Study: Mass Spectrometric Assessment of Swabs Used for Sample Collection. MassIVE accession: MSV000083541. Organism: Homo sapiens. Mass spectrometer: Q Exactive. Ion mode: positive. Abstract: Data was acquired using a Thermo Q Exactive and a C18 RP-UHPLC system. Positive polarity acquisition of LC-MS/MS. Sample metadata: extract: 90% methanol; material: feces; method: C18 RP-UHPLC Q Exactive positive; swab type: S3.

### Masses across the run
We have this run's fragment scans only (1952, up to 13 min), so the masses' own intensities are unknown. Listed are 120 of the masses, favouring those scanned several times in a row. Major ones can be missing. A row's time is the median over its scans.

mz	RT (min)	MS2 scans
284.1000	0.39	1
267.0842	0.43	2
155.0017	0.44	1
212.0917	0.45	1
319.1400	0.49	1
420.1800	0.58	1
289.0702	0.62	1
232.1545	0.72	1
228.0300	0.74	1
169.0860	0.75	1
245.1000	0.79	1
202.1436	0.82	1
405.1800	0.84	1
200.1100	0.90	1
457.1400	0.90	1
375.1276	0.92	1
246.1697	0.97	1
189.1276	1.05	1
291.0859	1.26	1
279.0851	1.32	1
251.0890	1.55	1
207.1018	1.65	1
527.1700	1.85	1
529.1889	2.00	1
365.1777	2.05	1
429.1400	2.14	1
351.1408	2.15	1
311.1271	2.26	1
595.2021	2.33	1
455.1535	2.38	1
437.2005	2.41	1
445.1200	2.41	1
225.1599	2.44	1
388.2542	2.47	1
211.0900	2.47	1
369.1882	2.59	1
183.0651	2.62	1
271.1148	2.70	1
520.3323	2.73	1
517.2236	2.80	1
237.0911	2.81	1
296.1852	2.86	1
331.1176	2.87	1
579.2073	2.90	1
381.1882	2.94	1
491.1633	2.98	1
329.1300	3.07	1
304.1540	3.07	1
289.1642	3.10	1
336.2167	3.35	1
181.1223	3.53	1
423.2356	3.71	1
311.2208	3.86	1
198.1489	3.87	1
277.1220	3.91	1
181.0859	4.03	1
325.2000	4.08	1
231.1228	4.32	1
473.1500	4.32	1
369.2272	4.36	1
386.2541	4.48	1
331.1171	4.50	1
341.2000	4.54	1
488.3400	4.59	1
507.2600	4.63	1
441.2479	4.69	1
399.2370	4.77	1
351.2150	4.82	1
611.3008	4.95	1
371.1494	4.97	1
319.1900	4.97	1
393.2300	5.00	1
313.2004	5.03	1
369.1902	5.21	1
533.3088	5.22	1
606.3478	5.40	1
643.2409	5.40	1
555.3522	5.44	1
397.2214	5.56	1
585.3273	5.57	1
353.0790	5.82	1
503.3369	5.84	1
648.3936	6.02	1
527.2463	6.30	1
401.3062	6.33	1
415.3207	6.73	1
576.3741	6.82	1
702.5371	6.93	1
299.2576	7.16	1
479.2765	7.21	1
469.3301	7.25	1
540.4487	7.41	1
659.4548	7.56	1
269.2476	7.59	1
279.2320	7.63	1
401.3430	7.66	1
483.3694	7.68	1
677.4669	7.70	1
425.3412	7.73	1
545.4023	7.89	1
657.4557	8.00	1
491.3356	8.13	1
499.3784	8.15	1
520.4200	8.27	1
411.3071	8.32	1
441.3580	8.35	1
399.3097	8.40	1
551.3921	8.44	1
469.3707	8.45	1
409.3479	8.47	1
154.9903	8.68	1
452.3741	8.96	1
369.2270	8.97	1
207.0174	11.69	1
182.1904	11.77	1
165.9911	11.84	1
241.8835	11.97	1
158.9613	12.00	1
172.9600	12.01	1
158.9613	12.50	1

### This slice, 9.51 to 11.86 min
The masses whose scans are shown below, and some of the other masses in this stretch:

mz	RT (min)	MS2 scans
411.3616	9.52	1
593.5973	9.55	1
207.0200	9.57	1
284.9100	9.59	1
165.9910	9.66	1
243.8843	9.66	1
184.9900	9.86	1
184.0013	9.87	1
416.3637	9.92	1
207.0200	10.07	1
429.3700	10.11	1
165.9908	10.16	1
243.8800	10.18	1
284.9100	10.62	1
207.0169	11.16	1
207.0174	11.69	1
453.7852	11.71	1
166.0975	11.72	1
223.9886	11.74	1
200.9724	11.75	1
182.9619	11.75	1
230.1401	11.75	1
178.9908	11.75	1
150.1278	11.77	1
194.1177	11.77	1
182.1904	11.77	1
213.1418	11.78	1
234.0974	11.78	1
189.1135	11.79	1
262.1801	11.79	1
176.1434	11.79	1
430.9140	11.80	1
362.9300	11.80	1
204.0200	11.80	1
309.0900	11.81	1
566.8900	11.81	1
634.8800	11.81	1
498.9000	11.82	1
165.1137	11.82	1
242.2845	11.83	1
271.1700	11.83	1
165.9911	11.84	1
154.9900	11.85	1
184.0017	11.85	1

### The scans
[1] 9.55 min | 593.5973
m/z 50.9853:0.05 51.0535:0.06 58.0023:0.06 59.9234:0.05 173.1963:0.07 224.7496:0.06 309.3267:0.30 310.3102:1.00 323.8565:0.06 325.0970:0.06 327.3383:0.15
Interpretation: Likely CCCCCCCCCCCCCCCCCC(=O)NCCNC(=O)CCCCCCCCCCCCCCCCC or a close isomer (C38H76N2O2, [M+H]+). Class: Fatty Acyls.
Assigned peaks:
327.3383: C20H43N2O+
310.3102: C20H40NO+
309.3267: C20H41N2+

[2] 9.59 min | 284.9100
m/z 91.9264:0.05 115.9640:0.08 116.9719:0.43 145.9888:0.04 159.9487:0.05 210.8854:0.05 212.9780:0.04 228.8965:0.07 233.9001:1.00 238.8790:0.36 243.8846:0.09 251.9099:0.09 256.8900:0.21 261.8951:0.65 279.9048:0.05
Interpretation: Likely inorganic or metal-containing ion.

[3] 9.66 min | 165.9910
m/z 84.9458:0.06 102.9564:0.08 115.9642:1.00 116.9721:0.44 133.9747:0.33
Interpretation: Likely inorganic or metal-containing ion.

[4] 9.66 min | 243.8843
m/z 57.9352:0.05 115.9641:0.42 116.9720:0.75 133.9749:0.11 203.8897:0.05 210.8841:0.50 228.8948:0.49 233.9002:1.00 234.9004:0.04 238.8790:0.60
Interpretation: Likely inorganic or metal-containing ion.

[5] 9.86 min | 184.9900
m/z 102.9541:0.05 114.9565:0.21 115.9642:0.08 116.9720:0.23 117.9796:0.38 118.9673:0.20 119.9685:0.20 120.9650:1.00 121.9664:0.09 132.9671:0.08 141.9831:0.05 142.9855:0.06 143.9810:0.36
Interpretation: Likely inorganic or metal-containing ion.

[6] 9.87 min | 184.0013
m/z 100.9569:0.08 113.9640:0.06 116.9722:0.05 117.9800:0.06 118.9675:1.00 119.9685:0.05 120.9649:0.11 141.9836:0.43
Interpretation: Likely inorganic or metal-containing ion.

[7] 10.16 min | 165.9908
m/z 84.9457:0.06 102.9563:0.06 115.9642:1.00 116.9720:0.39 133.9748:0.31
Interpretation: Likely inorganic or metal-containing ion.

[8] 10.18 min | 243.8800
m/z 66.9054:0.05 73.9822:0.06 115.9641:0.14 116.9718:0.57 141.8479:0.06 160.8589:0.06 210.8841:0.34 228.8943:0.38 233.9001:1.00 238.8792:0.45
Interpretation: Likely inorganic or metal-containing ion.

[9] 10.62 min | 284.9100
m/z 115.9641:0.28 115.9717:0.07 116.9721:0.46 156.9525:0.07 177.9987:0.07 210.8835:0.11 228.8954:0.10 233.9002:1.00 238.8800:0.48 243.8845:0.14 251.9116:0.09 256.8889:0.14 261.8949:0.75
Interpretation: Likely inorganic or metal-containing ion.

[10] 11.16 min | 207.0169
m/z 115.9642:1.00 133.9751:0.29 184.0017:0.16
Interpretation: Likely inorganic or metal-containing ion.

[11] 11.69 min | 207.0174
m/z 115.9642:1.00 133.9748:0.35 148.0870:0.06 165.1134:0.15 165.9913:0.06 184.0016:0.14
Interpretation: No confident match or formula.

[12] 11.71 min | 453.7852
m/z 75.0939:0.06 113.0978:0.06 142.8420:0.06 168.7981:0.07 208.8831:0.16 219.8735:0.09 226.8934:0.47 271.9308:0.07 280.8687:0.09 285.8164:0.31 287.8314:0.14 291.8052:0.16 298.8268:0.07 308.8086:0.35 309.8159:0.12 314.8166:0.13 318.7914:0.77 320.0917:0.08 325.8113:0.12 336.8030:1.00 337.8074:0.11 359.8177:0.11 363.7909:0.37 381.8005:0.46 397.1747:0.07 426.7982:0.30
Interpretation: Likely inorganic or metal-containing ion.

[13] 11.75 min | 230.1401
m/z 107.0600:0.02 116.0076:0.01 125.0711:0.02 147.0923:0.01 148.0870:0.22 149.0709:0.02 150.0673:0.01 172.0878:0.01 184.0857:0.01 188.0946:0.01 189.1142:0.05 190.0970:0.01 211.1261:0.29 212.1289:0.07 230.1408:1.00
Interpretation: The ion is C12H16N5+. A better scan would help confirm this.

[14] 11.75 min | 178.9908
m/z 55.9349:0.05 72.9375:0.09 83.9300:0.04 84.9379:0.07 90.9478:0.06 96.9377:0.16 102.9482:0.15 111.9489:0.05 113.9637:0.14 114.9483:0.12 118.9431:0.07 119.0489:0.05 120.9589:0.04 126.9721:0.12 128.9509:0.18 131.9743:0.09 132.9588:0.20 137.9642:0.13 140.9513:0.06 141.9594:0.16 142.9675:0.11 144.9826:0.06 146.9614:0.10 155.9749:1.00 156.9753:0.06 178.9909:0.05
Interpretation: Likely inorganic or metal-containing ion.

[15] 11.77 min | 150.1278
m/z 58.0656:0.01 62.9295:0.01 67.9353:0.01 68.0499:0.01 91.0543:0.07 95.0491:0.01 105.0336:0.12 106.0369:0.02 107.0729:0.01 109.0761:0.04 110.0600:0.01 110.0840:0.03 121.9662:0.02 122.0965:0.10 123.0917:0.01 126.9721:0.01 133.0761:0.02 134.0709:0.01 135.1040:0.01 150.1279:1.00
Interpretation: Ion formula probably C10H16N+.

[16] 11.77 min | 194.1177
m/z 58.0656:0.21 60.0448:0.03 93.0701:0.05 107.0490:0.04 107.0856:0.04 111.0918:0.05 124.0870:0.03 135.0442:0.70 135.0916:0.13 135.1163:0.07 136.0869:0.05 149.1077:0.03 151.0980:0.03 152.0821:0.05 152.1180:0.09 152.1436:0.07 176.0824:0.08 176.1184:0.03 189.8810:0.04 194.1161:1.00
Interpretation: Neutral losses: C3H9N to 135.0442. By mass alone: 152.1180 C8H14N3+, 152.0821 C7H10N3O+, 136.0869 C7H10N3+, 135.1163 C10H15+, 135.0916 C8H11N2+, 107.0856 C8H11+, 107.0490 C7H7O+, 93.0701 C7H9+, 58.0656 C3H8N+. Candidate ion formulas, none certain: C11H16NO2+ 0.41.

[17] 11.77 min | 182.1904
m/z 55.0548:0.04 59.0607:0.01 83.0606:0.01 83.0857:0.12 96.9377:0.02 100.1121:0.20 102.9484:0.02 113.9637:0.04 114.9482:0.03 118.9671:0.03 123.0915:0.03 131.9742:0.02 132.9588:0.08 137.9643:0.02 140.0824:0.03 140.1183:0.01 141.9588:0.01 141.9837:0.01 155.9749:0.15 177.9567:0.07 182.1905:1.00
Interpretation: The ion is C12H24N+.

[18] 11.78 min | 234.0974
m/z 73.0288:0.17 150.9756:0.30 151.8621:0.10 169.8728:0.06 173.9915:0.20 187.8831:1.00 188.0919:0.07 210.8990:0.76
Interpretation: Ion formula probably C9H16NO6+. The call may need more than this one scan. Much of the strong signal is not assigned to this ion.

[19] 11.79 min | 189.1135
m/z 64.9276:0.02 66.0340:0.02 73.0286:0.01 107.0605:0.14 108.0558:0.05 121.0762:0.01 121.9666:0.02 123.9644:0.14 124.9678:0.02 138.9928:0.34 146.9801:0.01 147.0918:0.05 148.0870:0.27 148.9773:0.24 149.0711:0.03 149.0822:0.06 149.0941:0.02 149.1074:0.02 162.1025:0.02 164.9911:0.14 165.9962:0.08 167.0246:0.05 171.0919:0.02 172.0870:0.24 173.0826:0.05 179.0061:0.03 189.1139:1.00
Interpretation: Ion formula probably C10H13N4+. A better scan would help confirm this.

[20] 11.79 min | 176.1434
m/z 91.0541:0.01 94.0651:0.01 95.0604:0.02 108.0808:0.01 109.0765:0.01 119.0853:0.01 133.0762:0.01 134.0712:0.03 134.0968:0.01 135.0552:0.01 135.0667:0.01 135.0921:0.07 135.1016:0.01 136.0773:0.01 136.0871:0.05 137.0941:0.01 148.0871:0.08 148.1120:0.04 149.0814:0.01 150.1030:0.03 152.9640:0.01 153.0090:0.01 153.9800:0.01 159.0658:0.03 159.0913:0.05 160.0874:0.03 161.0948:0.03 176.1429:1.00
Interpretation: Ion formula probably C12H18N+.

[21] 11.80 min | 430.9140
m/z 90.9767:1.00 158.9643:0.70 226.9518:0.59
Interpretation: Likely salt cluster ion.

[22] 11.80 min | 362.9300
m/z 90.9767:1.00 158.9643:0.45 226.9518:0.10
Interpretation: Likely salt cluster ion.

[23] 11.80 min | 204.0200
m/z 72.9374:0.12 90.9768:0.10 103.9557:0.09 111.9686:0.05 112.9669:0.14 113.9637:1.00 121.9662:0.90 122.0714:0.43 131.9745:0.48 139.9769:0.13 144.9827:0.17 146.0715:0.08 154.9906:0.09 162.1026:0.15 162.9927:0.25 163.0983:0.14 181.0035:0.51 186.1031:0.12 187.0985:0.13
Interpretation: Likely metal adduct ion. A better scan would help confirm this.

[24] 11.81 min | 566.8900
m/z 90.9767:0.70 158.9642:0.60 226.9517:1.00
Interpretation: Likely salt cluster ion.

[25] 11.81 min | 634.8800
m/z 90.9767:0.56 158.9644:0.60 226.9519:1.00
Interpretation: Likely salt cluster ion.

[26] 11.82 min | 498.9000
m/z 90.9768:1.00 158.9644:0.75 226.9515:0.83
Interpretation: Likely salt cluster ion.

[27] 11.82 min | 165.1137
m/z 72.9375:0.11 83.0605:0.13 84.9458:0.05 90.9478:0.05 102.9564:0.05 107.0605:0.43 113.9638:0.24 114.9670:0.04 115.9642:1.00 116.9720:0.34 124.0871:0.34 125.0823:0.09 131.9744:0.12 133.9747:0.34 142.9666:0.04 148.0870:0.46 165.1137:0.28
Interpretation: Ion formula probably C8H13N4+. Much of the strong signal is not assigned to this ion.

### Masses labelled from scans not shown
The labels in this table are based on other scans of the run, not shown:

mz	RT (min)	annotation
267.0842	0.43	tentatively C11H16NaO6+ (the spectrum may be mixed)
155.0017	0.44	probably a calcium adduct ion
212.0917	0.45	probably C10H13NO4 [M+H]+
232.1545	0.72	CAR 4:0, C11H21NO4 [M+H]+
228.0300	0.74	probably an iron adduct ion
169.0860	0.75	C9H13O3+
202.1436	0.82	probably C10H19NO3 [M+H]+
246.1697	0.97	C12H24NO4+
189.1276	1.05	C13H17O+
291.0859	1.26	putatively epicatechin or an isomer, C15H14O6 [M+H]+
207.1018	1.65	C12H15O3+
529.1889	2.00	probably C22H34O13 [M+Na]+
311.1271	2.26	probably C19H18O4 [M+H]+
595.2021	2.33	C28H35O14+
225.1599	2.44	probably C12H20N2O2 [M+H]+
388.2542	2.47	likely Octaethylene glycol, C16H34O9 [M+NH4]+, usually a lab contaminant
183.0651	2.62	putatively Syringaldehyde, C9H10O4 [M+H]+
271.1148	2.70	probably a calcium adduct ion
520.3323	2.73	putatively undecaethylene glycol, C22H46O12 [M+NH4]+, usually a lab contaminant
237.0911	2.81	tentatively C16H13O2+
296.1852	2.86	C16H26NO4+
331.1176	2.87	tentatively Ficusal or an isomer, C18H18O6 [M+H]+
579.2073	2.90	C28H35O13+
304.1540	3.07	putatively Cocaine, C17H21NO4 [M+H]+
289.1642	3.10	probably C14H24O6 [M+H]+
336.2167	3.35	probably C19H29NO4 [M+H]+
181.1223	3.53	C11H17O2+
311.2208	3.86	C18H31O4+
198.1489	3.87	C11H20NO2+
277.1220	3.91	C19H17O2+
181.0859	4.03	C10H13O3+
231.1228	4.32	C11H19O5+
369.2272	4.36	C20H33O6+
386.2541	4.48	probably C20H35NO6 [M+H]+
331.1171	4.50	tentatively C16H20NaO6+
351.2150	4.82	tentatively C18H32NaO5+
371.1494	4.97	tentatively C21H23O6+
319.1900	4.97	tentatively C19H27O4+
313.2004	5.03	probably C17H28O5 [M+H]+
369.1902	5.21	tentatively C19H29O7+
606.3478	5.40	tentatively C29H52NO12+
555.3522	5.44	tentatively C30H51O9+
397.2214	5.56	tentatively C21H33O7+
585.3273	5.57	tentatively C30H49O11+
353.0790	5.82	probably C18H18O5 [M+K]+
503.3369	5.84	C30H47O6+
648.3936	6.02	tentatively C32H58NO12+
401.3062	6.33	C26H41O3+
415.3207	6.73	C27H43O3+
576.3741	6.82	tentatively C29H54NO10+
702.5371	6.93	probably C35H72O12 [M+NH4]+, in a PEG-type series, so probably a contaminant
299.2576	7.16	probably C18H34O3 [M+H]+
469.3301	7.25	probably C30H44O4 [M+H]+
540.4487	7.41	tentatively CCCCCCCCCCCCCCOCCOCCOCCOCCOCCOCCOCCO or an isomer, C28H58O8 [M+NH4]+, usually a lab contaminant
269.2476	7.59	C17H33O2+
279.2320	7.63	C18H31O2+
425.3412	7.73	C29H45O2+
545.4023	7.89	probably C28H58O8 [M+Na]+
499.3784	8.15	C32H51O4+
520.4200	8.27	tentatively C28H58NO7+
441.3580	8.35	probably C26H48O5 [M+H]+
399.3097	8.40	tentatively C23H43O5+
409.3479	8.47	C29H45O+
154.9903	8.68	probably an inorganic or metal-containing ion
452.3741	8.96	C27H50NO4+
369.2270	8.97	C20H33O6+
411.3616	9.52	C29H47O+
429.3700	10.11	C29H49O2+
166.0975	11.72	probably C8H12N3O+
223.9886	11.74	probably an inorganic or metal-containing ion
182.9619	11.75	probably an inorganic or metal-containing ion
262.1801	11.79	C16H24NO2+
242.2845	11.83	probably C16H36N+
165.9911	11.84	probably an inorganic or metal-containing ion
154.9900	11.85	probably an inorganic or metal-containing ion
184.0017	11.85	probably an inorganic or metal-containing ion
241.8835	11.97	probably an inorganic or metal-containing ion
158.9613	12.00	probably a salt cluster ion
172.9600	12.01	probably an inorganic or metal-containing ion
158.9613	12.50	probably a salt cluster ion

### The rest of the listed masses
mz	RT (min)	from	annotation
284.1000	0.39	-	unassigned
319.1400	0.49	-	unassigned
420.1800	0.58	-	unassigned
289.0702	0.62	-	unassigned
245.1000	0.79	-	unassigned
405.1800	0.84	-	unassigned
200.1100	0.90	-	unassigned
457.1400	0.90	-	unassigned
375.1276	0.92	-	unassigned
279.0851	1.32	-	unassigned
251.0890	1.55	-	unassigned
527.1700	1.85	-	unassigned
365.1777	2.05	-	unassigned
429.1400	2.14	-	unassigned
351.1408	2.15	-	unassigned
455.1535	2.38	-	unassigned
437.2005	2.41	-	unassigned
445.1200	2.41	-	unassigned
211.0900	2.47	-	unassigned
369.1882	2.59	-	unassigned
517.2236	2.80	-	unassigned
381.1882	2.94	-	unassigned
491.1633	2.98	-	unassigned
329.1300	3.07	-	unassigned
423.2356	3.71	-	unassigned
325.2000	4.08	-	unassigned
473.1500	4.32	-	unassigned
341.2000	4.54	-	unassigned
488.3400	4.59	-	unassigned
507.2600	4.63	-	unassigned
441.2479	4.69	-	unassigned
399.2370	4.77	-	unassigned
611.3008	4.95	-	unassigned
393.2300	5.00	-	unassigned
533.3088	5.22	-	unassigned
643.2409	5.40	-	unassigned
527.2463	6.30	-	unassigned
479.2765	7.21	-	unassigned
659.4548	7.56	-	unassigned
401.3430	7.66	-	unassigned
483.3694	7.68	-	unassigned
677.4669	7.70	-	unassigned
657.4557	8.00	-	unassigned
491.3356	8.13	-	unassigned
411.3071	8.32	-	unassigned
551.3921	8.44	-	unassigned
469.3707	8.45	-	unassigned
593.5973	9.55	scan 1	likely CCCCCCCCCCCCCCCCCC(=O)NCCNC(=O)CCCCCCCCCCCCCCCCC or an isomer, C38H76N2O2 [M+H]+, usually a lab contaminant
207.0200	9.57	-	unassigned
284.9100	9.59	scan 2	probably an inorganic or metal-containing ion
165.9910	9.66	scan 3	probably an inorganic or metal-containing ion
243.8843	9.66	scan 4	probably an inorganic or metal-containing ion
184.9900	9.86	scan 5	probably an inorganic or metal-containing ion
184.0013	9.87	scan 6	probably an inorganic or metal-containing ion
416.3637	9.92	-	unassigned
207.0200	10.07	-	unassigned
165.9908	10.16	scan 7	probably an inorganic or metal-containing ion
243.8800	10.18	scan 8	probably an inorganic or metal-containing ion
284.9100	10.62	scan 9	probably an inorganic or metal-containing ion
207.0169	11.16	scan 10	probably an inorganic or metal-containing ion
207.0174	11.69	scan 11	unassigned
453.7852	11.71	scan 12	probably an inorganic or metal-containing ion
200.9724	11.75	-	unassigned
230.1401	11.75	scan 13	probably C12H16N5+
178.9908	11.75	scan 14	probably an inorganic or metal-containing ion
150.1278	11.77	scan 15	tentatively C10H16N+
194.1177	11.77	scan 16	unassigned
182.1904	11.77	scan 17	probably C12H24N+
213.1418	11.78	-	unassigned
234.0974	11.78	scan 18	tentatively C9H16NO6+ (the spectrum may be mixed)
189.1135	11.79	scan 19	tentatively C10H13N4+
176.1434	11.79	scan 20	tentatively C12H18N+
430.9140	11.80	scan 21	probably a salt cluster ion
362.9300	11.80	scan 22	probably a salt cluster ion
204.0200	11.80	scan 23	probably a metal adduct ion
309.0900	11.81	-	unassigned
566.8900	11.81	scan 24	probably a salt cluster ion
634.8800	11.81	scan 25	probably a salt cluster ion
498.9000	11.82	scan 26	probably a salt cluster ion
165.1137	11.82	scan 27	tentatively C8H13N4+ (the spectrum may be mixed)
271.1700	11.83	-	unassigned